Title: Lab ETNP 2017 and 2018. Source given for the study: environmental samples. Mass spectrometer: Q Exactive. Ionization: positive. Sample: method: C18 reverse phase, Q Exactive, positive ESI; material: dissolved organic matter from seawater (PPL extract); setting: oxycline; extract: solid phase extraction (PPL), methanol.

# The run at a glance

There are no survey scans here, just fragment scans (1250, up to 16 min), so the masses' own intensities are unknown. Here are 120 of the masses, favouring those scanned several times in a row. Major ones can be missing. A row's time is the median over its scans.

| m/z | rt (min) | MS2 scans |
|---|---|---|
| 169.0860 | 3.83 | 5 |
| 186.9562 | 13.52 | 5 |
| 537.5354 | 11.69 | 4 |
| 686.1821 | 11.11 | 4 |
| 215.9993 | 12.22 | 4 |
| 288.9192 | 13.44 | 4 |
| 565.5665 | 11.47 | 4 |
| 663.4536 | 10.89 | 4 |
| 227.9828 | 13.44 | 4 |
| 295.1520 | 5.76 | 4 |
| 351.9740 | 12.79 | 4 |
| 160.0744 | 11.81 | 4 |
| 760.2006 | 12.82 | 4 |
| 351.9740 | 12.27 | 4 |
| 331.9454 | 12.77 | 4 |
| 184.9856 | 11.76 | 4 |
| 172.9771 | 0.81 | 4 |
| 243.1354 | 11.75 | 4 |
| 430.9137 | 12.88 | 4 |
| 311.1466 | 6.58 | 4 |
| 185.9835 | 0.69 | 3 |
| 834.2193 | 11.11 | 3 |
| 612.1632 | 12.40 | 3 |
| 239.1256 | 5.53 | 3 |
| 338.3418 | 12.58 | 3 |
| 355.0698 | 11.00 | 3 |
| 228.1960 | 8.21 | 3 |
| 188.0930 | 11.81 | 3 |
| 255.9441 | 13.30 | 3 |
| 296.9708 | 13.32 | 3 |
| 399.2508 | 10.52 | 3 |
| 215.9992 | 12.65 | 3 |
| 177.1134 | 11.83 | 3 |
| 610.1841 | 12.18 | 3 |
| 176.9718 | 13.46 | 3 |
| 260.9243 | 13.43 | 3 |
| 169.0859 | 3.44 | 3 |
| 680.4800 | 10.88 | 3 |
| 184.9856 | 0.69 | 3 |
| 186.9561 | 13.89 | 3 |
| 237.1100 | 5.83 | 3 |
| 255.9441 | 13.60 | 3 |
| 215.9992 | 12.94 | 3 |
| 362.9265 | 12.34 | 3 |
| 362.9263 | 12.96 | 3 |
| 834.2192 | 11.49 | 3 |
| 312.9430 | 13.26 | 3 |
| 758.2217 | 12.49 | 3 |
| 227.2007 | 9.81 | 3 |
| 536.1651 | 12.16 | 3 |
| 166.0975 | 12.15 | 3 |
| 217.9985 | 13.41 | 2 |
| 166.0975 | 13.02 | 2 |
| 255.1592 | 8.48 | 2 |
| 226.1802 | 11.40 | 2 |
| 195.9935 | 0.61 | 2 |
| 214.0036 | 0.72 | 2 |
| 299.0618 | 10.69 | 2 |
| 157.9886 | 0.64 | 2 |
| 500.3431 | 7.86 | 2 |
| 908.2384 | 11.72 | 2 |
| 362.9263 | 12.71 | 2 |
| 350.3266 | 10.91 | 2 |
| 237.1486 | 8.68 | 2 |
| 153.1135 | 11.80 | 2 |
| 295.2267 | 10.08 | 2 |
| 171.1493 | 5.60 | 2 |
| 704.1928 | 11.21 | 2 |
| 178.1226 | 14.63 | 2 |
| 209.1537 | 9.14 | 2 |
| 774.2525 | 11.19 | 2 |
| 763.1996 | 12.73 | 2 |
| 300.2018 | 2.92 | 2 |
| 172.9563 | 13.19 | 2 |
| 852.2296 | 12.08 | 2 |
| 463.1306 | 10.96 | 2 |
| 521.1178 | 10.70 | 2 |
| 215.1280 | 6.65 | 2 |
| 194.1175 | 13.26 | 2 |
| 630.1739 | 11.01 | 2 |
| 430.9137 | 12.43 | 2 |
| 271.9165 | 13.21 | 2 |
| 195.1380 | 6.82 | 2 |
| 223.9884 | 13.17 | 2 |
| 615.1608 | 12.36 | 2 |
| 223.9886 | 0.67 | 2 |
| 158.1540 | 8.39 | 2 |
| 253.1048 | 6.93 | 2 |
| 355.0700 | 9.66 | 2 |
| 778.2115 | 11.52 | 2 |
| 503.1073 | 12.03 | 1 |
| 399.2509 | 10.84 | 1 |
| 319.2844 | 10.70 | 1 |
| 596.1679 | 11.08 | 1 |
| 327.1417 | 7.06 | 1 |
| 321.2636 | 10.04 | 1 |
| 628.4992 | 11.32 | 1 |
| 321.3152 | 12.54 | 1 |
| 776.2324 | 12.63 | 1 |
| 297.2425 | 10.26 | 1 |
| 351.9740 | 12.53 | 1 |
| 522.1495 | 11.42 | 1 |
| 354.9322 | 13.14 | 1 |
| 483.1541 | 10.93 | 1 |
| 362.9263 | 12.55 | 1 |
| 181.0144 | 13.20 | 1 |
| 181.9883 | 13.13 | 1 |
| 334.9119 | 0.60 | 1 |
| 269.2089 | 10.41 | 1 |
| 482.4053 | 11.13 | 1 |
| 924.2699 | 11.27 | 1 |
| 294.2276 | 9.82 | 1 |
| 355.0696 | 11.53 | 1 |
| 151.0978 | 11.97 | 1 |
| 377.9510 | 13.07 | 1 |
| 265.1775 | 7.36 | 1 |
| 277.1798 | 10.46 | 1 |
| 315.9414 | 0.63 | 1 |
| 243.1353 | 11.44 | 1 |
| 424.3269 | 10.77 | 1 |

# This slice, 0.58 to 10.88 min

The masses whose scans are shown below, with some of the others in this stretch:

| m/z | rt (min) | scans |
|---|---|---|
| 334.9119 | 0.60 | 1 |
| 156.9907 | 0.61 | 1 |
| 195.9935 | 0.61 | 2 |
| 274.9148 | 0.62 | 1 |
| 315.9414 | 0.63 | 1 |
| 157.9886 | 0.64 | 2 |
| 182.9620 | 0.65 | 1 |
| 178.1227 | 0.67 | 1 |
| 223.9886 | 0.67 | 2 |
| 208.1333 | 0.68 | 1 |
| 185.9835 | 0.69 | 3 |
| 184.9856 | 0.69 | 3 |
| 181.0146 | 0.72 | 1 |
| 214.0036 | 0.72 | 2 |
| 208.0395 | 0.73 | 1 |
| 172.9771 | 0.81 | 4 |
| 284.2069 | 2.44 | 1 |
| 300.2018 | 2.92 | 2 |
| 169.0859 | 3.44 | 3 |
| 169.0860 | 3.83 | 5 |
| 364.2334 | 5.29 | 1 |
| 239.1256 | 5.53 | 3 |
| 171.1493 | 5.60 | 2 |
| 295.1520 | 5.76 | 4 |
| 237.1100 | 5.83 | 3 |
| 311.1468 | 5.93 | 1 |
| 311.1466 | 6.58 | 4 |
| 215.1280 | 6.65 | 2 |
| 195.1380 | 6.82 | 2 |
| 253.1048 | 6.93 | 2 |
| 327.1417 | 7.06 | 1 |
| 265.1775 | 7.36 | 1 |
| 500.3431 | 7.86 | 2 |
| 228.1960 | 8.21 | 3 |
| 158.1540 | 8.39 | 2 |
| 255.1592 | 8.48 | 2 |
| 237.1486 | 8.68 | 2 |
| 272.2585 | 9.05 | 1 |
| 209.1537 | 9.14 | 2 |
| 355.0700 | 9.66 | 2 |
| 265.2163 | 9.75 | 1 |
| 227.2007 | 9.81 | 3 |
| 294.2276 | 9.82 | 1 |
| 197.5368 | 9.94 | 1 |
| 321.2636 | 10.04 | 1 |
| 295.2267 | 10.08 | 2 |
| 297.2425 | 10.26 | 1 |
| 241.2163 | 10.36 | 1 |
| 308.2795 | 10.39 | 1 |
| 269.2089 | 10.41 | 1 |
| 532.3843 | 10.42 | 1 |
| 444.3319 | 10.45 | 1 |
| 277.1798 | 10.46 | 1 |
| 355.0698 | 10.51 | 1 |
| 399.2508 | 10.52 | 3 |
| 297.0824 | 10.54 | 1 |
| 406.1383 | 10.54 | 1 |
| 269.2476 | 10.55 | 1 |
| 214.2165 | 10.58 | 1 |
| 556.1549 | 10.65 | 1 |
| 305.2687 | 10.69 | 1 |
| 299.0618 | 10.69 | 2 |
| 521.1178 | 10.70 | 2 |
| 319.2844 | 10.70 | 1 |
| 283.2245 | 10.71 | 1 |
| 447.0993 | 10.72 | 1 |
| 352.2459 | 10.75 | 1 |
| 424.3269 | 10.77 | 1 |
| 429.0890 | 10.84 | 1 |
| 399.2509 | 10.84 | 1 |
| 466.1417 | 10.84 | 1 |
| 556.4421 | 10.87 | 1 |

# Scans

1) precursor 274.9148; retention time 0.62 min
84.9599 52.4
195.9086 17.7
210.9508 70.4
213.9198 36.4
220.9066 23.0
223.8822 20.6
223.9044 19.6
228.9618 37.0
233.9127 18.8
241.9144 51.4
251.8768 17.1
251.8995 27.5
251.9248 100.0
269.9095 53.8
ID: Likely inorganic or metal-containing ion.

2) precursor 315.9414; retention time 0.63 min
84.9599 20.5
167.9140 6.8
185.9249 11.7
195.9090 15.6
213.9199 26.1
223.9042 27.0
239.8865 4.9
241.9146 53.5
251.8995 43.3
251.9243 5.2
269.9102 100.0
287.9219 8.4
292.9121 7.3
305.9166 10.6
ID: Likely inorganic or metal-containing ion.

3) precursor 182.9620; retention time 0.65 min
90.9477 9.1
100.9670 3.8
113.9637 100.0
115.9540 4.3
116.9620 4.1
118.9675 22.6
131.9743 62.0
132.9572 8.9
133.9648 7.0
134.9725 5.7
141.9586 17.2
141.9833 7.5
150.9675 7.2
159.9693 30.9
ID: Likely inorganic or metal-containing ion.

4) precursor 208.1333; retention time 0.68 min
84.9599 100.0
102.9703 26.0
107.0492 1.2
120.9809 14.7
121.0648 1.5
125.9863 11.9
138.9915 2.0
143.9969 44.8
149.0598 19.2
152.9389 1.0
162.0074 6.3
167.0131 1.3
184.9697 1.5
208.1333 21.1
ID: Mass differences fit C3H9N to 149.0598. Tentative composition C12H18NO2+. Much of the strong signal is not assigned to this ion.

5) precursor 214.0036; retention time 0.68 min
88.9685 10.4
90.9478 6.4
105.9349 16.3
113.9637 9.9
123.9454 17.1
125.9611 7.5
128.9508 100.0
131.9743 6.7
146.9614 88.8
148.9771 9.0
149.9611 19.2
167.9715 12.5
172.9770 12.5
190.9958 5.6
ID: Likely inorganic or metal-containing ion.

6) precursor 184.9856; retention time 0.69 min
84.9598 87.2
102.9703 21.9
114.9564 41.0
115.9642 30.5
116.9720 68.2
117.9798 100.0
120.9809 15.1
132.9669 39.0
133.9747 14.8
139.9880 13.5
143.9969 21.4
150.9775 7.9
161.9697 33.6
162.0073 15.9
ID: Likely inorganic or metal-containing ion.

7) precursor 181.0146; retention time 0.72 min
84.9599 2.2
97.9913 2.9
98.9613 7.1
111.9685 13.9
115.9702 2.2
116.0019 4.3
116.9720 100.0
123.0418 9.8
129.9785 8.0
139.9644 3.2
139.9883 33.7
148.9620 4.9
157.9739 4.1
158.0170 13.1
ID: Likely inorganic or metal-containing ion.

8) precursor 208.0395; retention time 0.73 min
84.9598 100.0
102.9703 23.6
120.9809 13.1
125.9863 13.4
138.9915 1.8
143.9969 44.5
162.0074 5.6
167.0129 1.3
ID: Likely calcium adduct ion: CaC7H10N3O2+.

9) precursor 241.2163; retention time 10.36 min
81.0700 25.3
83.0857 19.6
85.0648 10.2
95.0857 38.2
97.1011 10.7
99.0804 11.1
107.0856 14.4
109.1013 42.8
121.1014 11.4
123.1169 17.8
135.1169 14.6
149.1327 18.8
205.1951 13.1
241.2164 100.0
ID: Mass differences fit 2 H2O to 205.1951. Fragment formulas: 109.1013 C8H13+, 95.0857 C7H11+, 81.0700 C6H9+. C15H29O2+; most likely C15H28O2 as [M+H]+. No structure assigned.

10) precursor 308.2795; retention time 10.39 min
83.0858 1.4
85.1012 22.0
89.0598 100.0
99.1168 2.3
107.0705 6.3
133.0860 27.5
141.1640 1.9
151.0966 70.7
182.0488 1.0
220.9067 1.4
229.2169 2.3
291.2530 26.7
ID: Mass differences fit NH3 to 291.2530. Assigned product ions: 291.2530 C16H35O4+, 151.0966 C6H15O4+, 107.0705 C4H11O3+, 85.1012 C6H13+. Tentatively 2-[2-(2-decoxyethoxy)ethoxy]ethanol, CCCCCCCCCCOCCOCCOCCO or a related isomer (C16H34O4, [M+NH4]+). Likely class: Organooxygen compounds.

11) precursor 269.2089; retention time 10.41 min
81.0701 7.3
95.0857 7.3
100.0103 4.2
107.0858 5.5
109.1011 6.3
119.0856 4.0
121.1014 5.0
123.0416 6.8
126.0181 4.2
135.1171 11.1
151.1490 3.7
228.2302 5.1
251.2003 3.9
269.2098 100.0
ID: C14H30NaO3+; most likely C14H30O3 as [M+Na]+. No structure assigned. Another ion of the same compound would help confirm this.

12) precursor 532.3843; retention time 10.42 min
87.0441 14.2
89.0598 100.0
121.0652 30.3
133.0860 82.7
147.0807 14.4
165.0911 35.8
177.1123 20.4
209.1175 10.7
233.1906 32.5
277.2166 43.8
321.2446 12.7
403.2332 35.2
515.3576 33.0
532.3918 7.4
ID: Mass differences fit NH3 to 515.3576. Likely CC(C)(C)CC(C)(C)c1ccc(OCCOCCOCCOCCOCCOCCOCCO)cc1 (C28H50O8, [M+NH4]+). Likely class: Benzene and substituted derivatives.
Structure candidates for C28H50O8 [M+NH4]+, most likely first: CC(C)(C)CC(C)(C)c1ccc(OCCOCCOCCOCCOCCOCCOCCO)cc1, p=73% | none of these, p=27%

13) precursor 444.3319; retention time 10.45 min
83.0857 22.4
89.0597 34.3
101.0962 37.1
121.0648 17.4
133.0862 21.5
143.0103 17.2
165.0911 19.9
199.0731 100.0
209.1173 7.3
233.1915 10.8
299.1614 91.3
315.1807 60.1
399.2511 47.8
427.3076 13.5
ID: Peaks explained: 315.1807 C16H27O6+, 101.0962 C6H13O+. The ion is C24H46NO6+. Much of the strong signal is not assigned to this ion.

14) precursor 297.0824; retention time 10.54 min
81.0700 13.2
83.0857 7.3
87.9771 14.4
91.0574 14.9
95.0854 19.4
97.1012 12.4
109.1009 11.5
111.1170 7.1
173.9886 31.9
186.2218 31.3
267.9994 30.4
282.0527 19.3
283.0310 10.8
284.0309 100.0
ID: Low-mass fragments fit 95.0854 C7H11+, 83.0857 C6H11+, 81.0700 C6H9+.

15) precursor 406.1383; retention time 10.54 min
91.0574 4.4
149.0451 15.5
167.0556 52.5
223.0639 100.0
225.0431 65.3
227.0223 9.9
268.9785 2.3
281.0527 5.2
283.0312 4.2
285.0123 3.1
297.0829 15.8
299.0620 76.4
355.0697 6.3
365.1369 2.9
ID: Likely siloxane background ion.

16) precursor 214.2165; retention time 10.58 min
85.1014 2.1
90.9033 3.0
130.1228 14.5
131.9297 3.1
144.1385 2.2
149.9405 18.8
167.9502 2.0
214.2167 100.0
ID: Fragments: 144.1385 C8H18NO+, 130.1228 C7H16NO+. Tentative composition C13H28NO+.

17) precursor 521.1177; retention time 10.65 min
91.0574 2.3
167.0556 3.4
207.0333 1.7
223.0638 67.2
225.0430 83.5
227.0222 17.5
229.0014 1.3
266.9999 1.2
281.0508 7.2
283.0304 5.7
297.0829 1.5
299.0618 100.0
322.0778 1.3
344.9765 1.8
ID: Likely siloxane background ion.

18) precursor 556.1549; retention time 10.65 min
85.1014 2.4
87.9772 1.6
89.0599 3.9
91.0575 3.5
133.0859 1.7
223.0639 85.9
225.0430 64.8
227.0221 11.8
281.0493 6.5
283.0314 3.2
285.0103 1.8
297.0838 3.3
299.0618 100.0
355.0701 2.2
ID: Likely siloxane background ion.

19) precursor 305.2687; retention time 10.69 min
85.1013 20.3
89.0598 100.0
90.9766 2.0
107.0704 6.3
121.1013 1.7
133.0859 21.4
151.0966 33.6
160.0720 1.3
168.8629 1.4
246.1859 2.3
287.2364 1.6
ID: Fragments: 151.0966 C6H15O4+, 107.0704 C4H11O3+, 85.1013 C6H13+. Tentatively 2-[2-(2-undecoxyethoxy)ethoxy]ethanol, CCCCCCCCCCCOCCOCCOCCO or a related isomer (C17H36O4, [M+H]+). Likely class: Organooxygen compounds.

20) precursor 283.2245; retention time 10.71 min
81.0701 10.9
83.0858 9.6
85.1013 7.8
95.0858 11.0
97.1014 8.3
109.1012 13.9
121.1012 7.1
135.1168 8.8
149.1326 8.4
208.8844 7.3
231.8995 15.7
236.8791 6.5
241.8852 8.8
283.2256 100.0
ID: Fragments: 109.1012 C8H13+, 95.0858 C7H11+, 81.0701 C6H9+. Tentative composition C17H31O3+.

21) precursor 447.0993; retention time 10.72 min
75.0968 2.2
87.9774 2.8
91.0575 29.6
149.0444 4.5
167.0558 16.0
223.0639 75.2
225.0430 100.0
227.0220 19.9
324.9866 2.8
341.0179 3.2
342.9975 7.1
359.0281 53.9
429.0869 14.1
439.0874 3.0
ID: Likely siloxane background ion.

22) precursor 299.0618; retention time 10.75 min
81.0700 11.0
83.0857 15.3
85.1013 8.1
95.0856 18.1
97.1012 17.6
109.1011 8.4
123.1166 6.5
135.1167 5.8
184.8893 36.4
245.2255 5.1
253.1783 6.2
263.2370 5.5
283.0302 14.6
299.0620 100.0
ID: Low-mass fragments fit 97.1012 C7H13+, 95.0856 C7H11+, 85.1013 C6H13+, 83.0857 C6H11+, 81.0700 C6H9+.

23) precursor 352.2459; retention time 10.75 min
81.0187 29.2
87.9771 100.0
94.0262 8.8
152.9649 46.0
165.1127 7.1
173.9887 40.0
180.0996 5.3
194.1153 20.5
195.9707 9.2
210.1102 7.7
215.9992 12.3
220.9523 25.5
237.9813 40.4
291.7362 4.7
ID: Tentative composition C18H35NNaO4+. A better scan would help confirm this. Much of the strong signal is not assigned to this ion.

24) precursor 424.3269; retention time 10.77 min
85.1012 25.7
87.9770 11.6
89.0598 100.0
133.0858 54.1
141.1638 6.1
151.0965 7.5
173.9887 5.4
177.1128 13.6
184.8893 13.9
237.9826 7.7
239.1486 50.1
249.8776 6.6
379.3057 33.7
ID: Mass differences fit CH3NO to 379.3057. Assigned ions: 379.3057 C20H43O6+, 239.1486 C10H23O6+, 177.1128 C8H17O4+, 133.0858 C6H13O3+, 89.0598 C4H9O2+, 85.1012 C6H13+. Tentative composition C21H46NO7+.
Structure candidates for C21H42O7 [M+NH4]+, most likely first: CCCCCCCCCCOCCOCCOCCOCCOCCOC=O (in silico), p=13% | none of these, p=87%

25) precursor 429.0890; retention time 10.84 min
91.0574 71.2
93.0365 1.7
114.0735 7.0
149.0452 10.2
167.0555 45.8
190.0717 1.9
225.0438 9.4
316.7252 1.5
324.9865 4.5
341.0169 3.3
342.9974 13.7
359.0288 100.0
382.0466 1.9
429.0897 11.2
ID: Likely siloxane background ion.

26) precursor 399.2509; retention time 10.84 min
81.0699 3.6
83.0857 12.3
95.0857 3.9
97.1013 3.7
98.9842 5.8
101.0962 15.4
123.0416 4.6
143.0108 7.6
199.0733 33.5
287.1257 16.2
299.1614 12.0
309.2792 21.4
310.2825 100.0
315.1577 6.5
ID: The ion is C18H40O7P+. A better scan would help confirm this.

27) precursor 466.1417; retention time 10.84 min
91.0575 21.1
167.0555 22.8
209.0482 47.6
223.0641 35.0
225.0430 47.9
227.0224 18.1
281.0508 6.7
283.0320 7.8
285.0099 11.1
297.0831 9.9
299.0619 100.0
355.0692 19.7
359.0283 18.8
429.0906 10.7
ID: Likely siloxane background ion.

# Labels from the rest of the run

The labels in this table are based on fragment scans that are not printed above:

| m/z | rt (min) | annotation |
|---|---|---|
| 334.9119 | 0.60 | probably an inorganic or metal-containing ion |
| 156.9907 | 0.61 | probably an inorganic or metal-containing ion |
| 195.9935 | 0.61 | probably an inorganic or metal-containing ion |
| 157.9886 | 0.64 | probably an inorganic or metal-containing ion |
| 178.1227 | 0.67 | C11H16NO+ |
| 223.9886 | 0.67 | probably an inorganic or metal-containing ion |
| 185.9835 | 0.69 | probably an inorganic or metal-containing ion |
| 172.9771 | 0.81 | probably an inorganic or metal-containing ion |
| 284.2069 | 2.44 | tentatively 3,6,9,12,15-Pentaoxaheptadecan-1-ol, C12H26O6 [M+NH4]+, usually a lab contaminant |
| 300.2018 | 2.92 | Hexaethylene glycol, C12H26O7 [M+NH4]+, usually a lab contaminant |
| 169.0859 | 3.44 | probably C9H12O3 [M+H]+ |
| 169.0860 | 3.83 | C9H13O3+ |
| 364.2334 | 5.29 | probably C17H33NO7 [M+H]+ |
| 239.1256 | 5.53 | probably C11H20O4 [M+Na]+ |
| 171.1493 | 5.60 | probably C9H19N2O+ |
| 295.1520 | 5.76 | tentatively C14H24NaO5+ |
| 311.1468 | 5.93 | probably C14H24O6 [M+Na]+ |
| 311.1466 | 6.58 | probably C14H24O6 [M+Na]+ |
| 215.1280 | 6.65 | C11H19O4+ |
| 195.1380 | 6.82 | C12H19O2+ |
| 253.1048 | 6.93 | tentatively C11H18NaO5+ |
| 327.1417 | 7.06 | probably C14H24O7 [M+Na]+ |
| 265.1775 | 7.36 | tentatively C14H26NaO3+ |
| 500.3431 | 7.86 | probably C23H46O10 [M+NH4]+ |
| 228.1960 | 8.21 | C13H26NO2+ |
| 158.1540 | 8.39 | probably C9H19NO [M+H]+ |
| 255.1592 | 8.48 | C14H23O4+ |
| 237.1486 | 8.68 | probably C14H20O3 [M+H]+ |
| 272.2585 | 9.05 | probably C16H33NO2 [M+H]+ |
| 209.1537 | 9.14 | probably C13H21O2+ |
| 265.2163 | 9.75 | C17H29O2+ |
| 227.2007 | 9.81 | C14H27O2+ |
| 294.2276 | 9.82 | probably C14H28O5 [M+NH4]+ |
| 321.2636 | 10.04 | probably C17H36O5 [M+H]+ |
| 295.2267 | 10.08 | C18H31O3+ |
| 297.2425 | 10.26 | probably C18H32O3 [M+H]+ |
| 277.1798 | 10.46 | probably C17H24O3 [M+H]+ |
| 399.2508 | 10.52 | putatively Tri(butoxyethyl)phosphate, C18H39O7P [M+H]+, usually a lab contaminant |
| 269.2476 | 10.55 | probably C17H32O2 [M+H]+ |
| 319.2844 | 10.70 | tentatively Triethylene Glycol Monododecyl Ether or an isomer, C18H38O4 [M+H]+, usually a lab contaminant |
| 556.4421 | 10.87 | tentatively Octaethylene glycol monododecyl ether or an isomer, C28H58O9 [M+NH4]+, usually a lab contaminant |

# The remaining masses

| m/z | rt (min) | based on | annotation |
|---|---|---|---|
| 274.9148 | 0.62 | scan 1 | probably an inorganic or metal-containing ion |
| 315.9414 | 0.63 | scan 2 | probably an inorganic or metal-containing ion |
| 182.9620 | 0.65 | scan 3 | probably an inorganic or metal-containing ion |
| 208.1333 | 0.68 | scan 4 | tentatively C12H18NO2+ (the spectrum may be mixed) |
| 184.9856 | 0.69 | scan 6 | probably an inorganic or metal-containing ion |
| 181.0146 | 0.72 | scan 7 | probably an inorganic or metal-containing ion |
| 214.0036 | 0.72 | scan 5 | probably an inorganic or metal-containing ion |
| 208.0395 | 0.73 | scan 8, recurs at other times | probably a calcium adduct ion (perhaps background, or a peak's tail) |
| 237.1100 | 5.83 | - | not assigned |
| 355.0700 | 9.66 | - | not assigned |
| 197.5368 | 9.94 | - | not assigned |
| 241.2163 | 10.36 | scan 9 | probably C15H28O2 [M+H]+ |
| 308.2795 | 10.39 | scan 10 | tentatively 2-[2-(2-decoxyethoxy)ethoxy]ethanol or an isomer, C16H34O4 [M+NH4]+, usually a lab contaminant |
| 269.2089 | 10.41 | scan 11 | probably C14H30O3 [M+Na]+ |
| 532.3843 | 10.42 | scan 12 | likely CC(C)(C)CC(C)(C)c1ccc(OCCOCCOCCOCCOCCOCCOCCO)cc1, C28H50O8 [M+NH4]+, usually a lab contaminant |
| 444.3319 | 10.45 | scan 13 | probably C24H46NO6+ (the spectrum may be mixed) |
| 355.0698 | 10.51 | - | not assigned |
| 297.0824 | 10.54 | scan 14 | not assigned |
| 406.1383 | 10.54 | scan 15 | probably a siloxane background ion |
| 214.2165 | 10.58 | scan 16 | tentatively C13H28NO+ |
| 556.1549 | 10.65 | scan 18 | probably a siloxane background ion |
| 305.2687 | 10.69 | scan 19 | tentatively 2-[2-(2-undecoxyethoxy)ethoxy]ethanol or an isomer, C17H36O4 [M+H]+, usually a lab contaminant |
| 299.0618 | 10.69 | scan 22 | not assigned |
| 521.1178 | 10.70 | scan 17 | probably a siloxane background ion |
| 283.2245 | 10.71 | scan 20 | tentatively C17H31O3+ |
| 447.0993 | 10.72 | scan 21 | probably a siloxane background ion |
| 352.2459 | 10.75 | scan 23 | tentatively C18H35NNaO4+ (the spectrum may be mixed) |
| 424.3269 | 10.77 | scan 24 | tentatively C21H46NO7+ |
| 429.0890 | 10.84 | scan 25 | probably a siloxane background ion |
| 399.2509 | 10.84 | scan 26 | probably C18H40O7P+ |
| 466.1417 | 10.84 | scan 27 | probably a siloxane background ion |